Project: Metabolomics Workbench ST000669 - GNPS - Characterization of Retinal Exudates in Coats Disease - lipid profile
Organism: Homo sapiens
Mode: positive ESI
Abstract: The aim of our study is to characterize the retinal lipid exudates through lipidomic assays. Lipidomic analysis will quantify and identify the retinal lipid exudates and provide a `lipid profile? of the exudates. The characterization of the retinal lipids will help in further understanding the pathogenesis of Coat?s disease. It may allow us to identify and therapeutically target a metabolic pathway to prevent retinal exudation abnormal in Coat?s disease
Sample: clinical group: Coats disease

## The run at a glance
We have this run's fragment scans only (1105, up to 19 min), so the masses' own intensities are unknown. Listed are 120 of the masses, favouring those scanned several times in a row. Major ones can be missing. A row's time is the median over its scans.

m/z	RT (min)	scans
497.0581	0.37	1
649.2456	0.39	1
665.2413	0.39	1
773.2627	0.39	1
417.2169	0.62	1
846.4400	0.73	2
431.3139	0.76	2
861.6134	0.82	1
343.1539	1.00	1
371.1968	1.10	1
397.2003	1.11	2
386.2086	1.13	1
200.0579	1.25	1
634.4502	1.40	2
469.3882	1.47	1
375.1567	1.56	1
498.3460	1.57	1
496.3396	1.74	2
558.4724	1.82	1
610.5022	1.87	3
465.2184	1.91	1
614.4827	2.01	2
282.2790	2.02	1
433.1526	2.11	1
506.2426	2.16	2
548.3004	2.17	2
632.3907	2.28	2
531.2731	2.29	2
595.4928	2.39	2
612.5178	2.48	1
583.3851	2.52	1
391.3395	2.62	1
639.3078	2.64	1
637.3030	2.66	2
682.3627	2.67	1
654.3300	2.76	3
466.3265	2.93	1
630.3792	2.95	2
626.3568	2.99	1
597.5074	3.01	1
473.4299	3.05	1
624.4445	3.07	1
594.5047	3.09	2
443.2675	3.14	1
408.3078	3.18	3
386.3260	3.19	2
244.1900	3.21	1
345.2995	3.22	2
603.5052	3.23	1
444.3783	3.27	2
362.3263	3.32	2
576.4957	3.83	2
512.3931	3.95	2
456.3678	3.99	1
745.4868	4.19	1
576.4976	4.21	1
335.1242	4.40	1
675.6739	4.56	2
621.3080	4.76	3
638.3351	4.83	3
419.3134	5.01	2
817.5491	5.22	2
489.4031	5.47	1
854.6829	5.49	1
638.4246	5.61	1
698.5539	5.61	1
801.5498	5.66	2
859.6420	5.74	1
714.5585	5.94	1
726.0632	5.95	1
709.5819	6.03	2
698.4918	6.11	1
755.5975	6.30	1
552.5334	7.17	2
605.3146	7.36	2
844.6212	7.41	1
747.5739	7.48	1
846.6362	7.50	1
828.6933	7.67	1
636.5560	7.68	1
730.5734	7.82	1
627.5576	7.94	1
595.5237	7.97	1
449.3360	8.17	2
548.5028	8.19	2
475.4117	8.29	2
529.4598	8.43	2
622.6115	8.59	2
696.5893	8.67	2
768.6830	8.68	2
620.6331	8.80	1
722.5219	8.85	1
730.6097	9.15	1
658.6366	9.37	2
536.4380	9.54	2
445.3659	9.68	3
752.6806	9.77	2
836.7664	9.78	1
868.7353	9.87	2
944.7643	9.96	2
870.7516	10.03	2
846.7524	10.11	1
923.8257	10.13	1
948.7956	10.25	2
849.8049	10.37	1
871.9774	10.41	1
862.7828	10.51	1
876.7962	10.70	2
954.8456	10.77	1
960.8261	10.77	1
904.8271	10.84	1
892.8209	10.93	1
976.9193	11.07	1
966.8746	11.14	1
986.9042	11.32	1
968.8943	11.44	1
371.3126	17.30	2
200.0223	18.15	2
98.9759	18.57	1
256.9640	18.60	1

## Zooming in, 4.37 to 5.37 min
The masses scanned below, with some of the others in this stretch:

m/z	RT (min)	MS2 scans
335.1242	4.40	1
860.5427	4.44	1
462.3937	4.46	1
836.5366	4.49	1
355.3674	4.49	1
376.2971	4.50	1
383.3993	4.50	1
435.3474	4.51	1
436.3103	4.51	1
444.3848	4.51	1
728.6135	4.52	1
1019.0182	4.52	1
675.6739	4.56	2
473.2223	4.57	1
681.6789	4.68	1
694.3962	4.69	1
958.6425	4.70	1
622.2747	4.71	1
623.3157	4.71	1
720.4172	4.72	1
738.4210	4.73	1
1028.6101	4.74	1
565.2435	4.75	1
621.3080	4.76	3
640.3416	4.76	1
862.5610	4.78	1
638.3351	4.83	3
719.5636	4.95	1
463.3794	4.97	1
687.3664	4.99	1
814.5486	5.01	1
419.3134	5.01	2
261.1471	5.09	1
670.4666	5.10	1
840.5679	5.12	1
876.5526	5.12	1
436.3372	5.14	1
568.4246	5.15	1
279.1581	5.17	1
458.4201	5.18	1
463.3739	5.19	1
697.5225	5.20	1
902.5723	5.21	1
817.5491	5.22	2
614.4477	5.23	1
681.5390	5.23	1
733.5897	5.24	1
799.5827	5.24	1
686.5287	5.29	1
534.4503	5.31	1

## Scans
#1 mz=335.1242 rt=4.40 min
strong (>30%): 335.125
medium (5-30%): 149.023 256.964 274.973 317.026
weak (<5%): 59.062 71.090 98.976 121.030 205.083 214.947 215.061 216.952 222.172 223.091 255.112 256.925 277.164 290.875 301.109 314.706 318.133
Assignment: Best ion formula, uncertain: C19H20NaO4+. This ion alone may not settle the call.

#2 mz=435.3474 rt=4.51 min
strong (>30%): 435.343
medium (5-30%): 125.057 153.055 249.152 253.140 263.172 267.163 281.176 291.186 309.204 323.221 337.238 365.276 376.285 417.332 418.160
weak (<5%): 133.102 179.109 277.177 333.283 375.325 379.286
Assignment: Losses from the precursor: C4H8 to 379.286. Fragments with one fitting formula: 133.102 C10H13+.

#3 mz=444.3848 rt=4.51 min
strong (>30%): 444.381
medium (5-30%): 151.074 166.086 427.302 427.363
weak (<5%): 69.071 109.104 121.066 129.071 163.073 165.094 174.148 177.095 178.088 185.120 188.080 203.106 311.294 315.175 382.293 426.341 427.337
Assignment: Losses from the precursor: NH3 to 427.363. Fragments with one fitting formula: 129.071 C10H9+, 69.071 C5H9+.

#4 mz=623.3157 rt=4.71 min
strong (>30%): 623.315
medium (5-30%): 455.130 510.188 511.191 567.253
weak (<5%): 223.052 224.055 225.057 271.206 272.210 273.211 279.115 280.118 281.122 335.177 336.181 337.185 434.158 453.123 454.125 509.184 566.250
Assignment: Best ion formula, uncertain: C33H51O7P2+. What was isolated is the M+2 isotope of that ion.

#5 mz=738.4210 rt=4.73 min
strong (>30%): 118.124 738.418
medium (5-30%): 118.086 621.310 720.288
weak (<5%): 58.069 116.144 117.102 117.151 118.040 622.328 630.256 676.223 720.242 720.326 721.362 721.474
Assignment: Fragments with one fitting formula: 118.124 C6H16NO+, 118.086 C5H12NO2+, 117.102 C5H13N2O+, 116.144 C7H18N+.

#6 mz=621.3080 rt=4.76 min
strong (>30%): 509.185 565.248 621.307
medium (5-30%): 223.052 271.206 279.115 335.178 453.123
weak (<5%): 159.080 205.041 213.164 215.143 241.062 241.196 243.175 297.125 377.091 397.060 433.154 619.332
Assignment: Likely formula C33H50O7P2 ([M+H]+, ion C33H51O7P2+). Likely class: Benzene and substituted derivatives.
Annotated peaks:
  m/z 621.307 C33H51O7P2+ (precursor)
  m/z 565.248 C29H43O7P2+ (C4H8 lost)
  m/z 509.185 C25H35O7P2+
  m/z 453.123 C21H27O7P2+
  m/z 433.154 C19H31O7P2+
  m/z 397.060 C17H19O7P2+
  m/z 271.206 C19H27O+
  m/z 223.052 C11H12O3P+
  m/z 215.143 C15H19O+

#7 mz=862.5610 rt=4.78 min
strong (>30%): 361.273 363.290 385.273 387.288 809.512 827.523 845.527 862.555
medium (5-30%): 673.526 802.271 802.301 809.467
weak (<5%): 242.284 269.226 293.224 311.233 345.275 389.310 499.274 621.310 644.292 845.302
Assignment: Likely formula C48H77O10P ([M+NH4]+, ion C48H81NO10P+). Likely class: Glycerophospholipids.
Annotated peaks:
  m/z 862.555 C48H81NO10P+ (precursor)
  m/z 845.527 C48H78O10P+ (NH3 lost)
  m/z 827.523 C48H76O9P+ (H2O + NH3 lost)
  m/z 809.512 C48H74O8P+ (2 H2O + NH3 lost)
  m/z 387.288 C25H39O3+
  m/z 363.290 C23H39O3+
  m/z 361.273 C23H37O3+
  m/z 269.226 C20H29+

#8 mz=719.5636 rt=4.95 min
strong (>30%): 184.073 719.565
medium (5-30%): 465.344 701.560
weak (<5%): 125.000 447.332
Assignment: Likely formula C39H79N2O7P ([M+H]+, ion C39H80N2O7P+).
Annotated peaks:
  m/z 719.565 C39H80N2O7P+ (precursor)
  m/z 701.560 C39H78N2O6P+ (H2O lost)
  m/z 465.344 C23H50N2O5P+
  m/z 184.073 C5H15NO4P+

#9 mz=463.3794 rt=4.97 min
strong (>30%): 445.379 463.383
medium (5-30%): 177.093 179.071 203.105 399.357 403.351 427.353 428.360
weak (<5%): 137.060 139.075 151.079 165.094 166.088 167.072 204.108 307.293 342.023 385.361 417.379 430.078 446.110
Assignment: Best ion formula, uncertain: C29H51O4+. This spectrum alone may not be enough to confirm it. Some main peaks are unassigned, so the spectrum may be mixed.

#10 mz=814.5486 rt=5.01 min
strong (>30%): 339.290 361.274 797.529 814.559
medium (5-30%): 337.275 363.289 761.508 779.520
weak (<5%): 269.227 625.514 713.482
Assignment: Losses from the precursor: NH3 to 797.529, H2O + NH3 to 779.520.

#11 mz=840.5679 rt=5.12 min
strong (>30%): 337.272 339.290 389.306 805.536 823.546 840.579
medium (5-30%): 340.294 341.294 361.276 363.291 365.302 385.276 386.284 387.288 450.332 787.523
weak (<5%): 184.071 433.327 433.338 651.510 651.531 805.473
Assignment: Best ion formula, uncertain: C46H83NO10P+.
Annotated peaks:
  m/z 840.579 C46H83NO10P+ (precursor)
  m/z 823.546 C46H80O10P+ (NH3 lost)
  m/z 805.536 C46H78O9P+ (H2O + NH3 lost)
  m/z 787.523 C46H76O8P+ (2 H2O + NH3 lost)
  m/z 389.306 C25H41O3+
  m/z 387.288 C25H39O3+
  m/z 385.276 C25H37O3+
  m/z 363.291 C23H39O3+
  m/z 361.276 C23H37O3+
  m/z 339.290 C21H39O3+
  m/z 337.272 C21H37O3+

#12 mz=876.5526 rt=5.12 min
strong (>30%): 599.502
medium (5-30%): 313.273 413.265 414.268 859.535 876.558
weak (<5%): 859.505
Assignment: Lipid: PI 36:4 (C45H79O13P, [M+NH4]+).
Annotated peaks:
  m/z 876.558 C45H83NO13P+ (precursor)
  m/z 859.535 C45H80O13P+ (NH3 lost)
  m/z 599.502 C39H67O4+
  m/z 414.268 C18H40NO9+
  m/z 313.273 C19H37O3+

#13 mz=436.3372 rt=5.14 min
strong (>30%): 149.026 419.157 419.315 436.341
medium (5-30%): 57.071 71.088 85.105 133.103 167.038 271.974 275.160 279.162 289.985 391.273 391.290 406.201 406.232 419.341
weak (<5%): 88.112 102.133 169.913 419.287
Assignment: Best ion formula, uncertain: C26H46NO4+. This spectrum alone may not be enough to confirm it.

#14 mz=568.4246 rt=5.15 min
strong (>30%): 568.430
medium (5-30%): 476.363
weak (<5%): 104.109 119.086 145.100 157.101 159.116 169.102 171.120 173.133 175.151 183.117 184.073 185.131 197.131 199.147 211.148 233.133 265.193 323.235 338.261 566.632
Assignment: Fragments with one fitting formula: 169.102 C13H13+, 119.086 C9H11+.

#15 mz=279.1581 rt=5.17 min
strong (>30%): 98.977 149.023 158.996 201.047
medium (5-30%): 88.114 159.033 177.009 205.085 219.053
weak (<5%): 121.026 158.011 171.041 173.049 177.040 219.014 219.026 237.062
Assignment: Likely calcium adduct ion: CaC10H27N2O4+.

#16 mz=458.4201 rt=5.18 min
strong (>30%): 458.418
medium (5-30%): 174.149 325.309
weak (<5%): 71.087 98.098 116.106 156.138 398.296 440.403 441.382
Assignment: Likely formula C27H55NO4 ([M+H]+, ion C27H56NO4+). Likely class: Fatty Acyls.
Annotated peaks:
  m/z 458.418 C27H56NO4+ (precursor)
  m/z 325.309 C21H41O2+
  m/z 174.149 C9H20NO2+
  m/z 156.138 C9H18NO+
  m/z 98.098 C6H12N+
Chance of each structure for C27H55NO4 [M+H]+:
  CCCCCCCCCCCCCCCCCC(=O)OC(C)CN(CC(C)O)CC(C)O (in silico) 10%
  none of these 90%

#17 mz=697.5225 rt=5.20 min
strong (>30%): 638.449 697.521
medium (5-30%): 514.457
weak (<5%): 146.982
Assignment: Lipid SM 32:1;O2 (C37H75N2O6P, [M+Na]+); chains and positions are not fixed.
Annotated peaks:
  m/z 697.521 C37H75N2NaO6P+ (precursor)
  m/z 638.449 C34H66NNaO6P+ (C3H9N lost)

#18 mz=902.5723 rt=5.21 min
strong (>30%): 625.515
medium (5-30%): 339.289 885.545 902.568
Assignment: Likely formula C47H81O13P ([M+NH4]+, ion C47H85NO13P+). Likely class: Glycerophospholipids.
Annotated peaks:
  m/z 902.568 C47H85NO13P+ (precursor)
  m/z 885.545 C47H82O13P+ (NH3 lost)
  m/z 339.289 C21H39O3+

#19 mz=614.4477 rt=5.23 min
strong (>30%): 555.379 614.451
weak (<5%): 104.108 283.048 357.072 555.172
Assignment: Losses from the precursor: C3H9N to 555.379. Fragments with one fitting formula: 104.108 C5H14NO+. Ranked ion formulas (unconfirmed): C34H65NO6P+, score 0.09.

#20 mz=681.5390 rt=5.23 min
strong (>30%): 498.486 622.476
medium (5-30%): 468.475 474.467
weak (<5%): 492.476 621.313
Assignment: Ranked ion formulas (unconfirmed): C39H73N2O7+, score 0.13.

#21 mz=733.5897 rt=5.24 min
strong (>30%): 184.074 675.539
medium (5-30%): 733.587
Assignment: Ranked ion formulas (unconfirmed): C40H81N2O9+, score 0.08.

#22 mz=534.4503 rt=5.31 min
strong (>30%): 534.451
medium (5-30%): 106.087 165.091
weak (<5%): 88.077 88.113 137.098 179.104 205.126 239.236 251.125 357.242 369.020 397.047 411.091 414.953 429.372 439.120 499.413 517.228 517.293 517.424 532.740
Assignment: Ranked ion formulas (unconfirmed): C33H60NO4+, score 0.86. Under C33H60NO4+: fragments: 429.372 C29H49O2+, 239.236 C16H31O+, 165.091 C10H13O2+.

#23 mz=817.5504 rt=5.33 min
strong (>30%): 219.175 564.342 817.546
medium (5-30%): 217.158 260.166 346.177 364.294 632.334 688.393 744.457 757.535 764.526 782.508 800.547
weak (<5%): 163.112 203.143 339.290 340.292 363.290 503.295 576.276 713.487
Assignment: Likely formula C48H69N3O7 ([M+NH4]+, ion C48H73N4O7+).
Annotated peaks:
  m/z 817.546 C48H73N4O7+ (precursor)
  m/z 782.508 C48H68N3O6+ (H2O + NH3 lost)
  m/z 764.526 C45H70N3O7+ (C3H3N lost)
  m/z 744.457 C44H62N3O7+ (C4H11N lost)
  m/z 688.393 C40H54N3O7+
  m/z 632.334 C36H46N3O7+
  m/z 576.276 C32H38N3O7+
  m/z 564.342 C33H46N3O5+
  m/z 363.290 C23H39O3+
  m/z 339.290 C21H39O3+
  m/z 260.166 C16H22NO2+
  m/z 219.175 C15H23O+
  m/z 217.158 C15H21O+
  m/z 163.112 C11H15O+
Chance of each structure for C48H69N3O7 [M+NH4]+:
  CC(C)(C)c1cc(Cn2c(=O)n(Cc3cc(C(C)(C)C)c(O)c(C(C)(C)C)c3)c(=O)n(C(O)c3cc(C(C)(C)C)c(O)c(C(C)(C)C)c3)c2=O)cc(C(C)(C)C)c1O (in silico) 12%
  CC(C)(C)c1cc(Cn2c(=O)n(Cc3cc(C(C)(C)C)c(O)c(C(C)(C)C)c3)c(=O)n(Cc3cc(C(C)(C)C)c(O)c(C(C)(C)CO)c3)c2=O)cc(C(C)(C)C)c1O (in silico) 4%
  none of these 84%

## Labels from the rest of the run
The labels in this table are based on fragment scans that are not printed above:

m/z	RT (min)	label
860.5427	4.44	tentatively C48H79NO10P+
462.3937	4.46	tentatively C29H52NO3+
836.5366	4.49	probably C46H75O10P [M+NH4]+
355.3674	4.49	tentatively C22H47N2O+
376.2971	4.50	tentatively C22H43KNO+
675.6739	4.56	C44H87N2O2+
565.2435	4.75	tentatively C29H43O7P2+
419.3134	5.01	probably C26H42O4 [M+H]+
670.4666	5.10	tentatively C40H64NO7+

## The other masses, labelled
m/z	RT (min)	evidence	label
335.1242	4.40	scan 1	tentatively C19H20NaO4+
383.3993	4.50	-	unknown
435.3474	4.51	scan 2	unknown
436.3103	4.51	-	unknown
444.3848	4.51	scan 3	unknown
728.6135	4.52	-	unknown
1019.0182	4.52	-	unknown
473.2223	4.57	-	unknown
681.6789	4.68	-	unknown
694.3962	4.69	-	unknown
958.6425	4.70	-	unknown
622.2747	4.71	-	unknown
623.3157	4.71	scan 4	perhaps an isotope peak of C33H51O7P2+
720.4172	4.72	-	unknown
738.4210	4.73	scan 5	unknown
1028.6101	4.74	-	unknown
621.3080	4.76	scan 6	probably C33H50O7P2 [M+H]+
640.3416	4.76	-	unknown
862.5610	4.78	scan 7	probably C48H77O10P [M+NH4]+
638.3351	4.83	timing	probably [M+NH4]+ of the molecule that gives 621.3080 (C33H50O7P2)
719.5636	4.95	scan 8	probably C39H79N2O7P [M+H]+
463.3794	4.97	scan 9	tentatively C29H51O4+ (the spectrum may be mixed)
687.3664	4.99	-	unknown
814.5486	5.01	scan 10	unknown
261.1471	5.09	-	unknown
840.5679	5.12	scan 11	tentatively C46H83NO10P+
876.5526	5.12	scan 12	PI 36:4, C45H79O13P [M+NH4]+
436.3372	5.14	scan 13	tentatively C26H46NO4+
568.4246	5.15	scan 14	unknown
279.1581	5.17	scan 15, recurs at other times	probably a calcium adduct ion (perhaps background, or a peak's tail)
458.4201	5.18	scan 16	probably C27H55NO4 [M+H]+
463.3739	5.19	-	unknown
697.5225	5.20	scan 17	SM 32:1;O2, C37H75N2O6P [M+Na]+
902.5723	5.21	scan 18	probably C47H81O13P [M+NH4]+
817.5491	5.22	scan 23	probably C48H69N3O7 [M+NH4]+
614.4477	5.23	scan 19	unknown
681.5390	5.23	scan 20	unknown
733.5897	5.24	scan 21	unknown
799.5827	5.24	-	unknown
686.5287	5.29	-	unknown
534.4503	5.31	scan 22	unknown

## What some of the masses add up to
- At 4.76 min, 2 masses probably come from one molecule, C33H50O7P2: 621.3080 [M+H]+ and 638.3351 [M+NH4]+.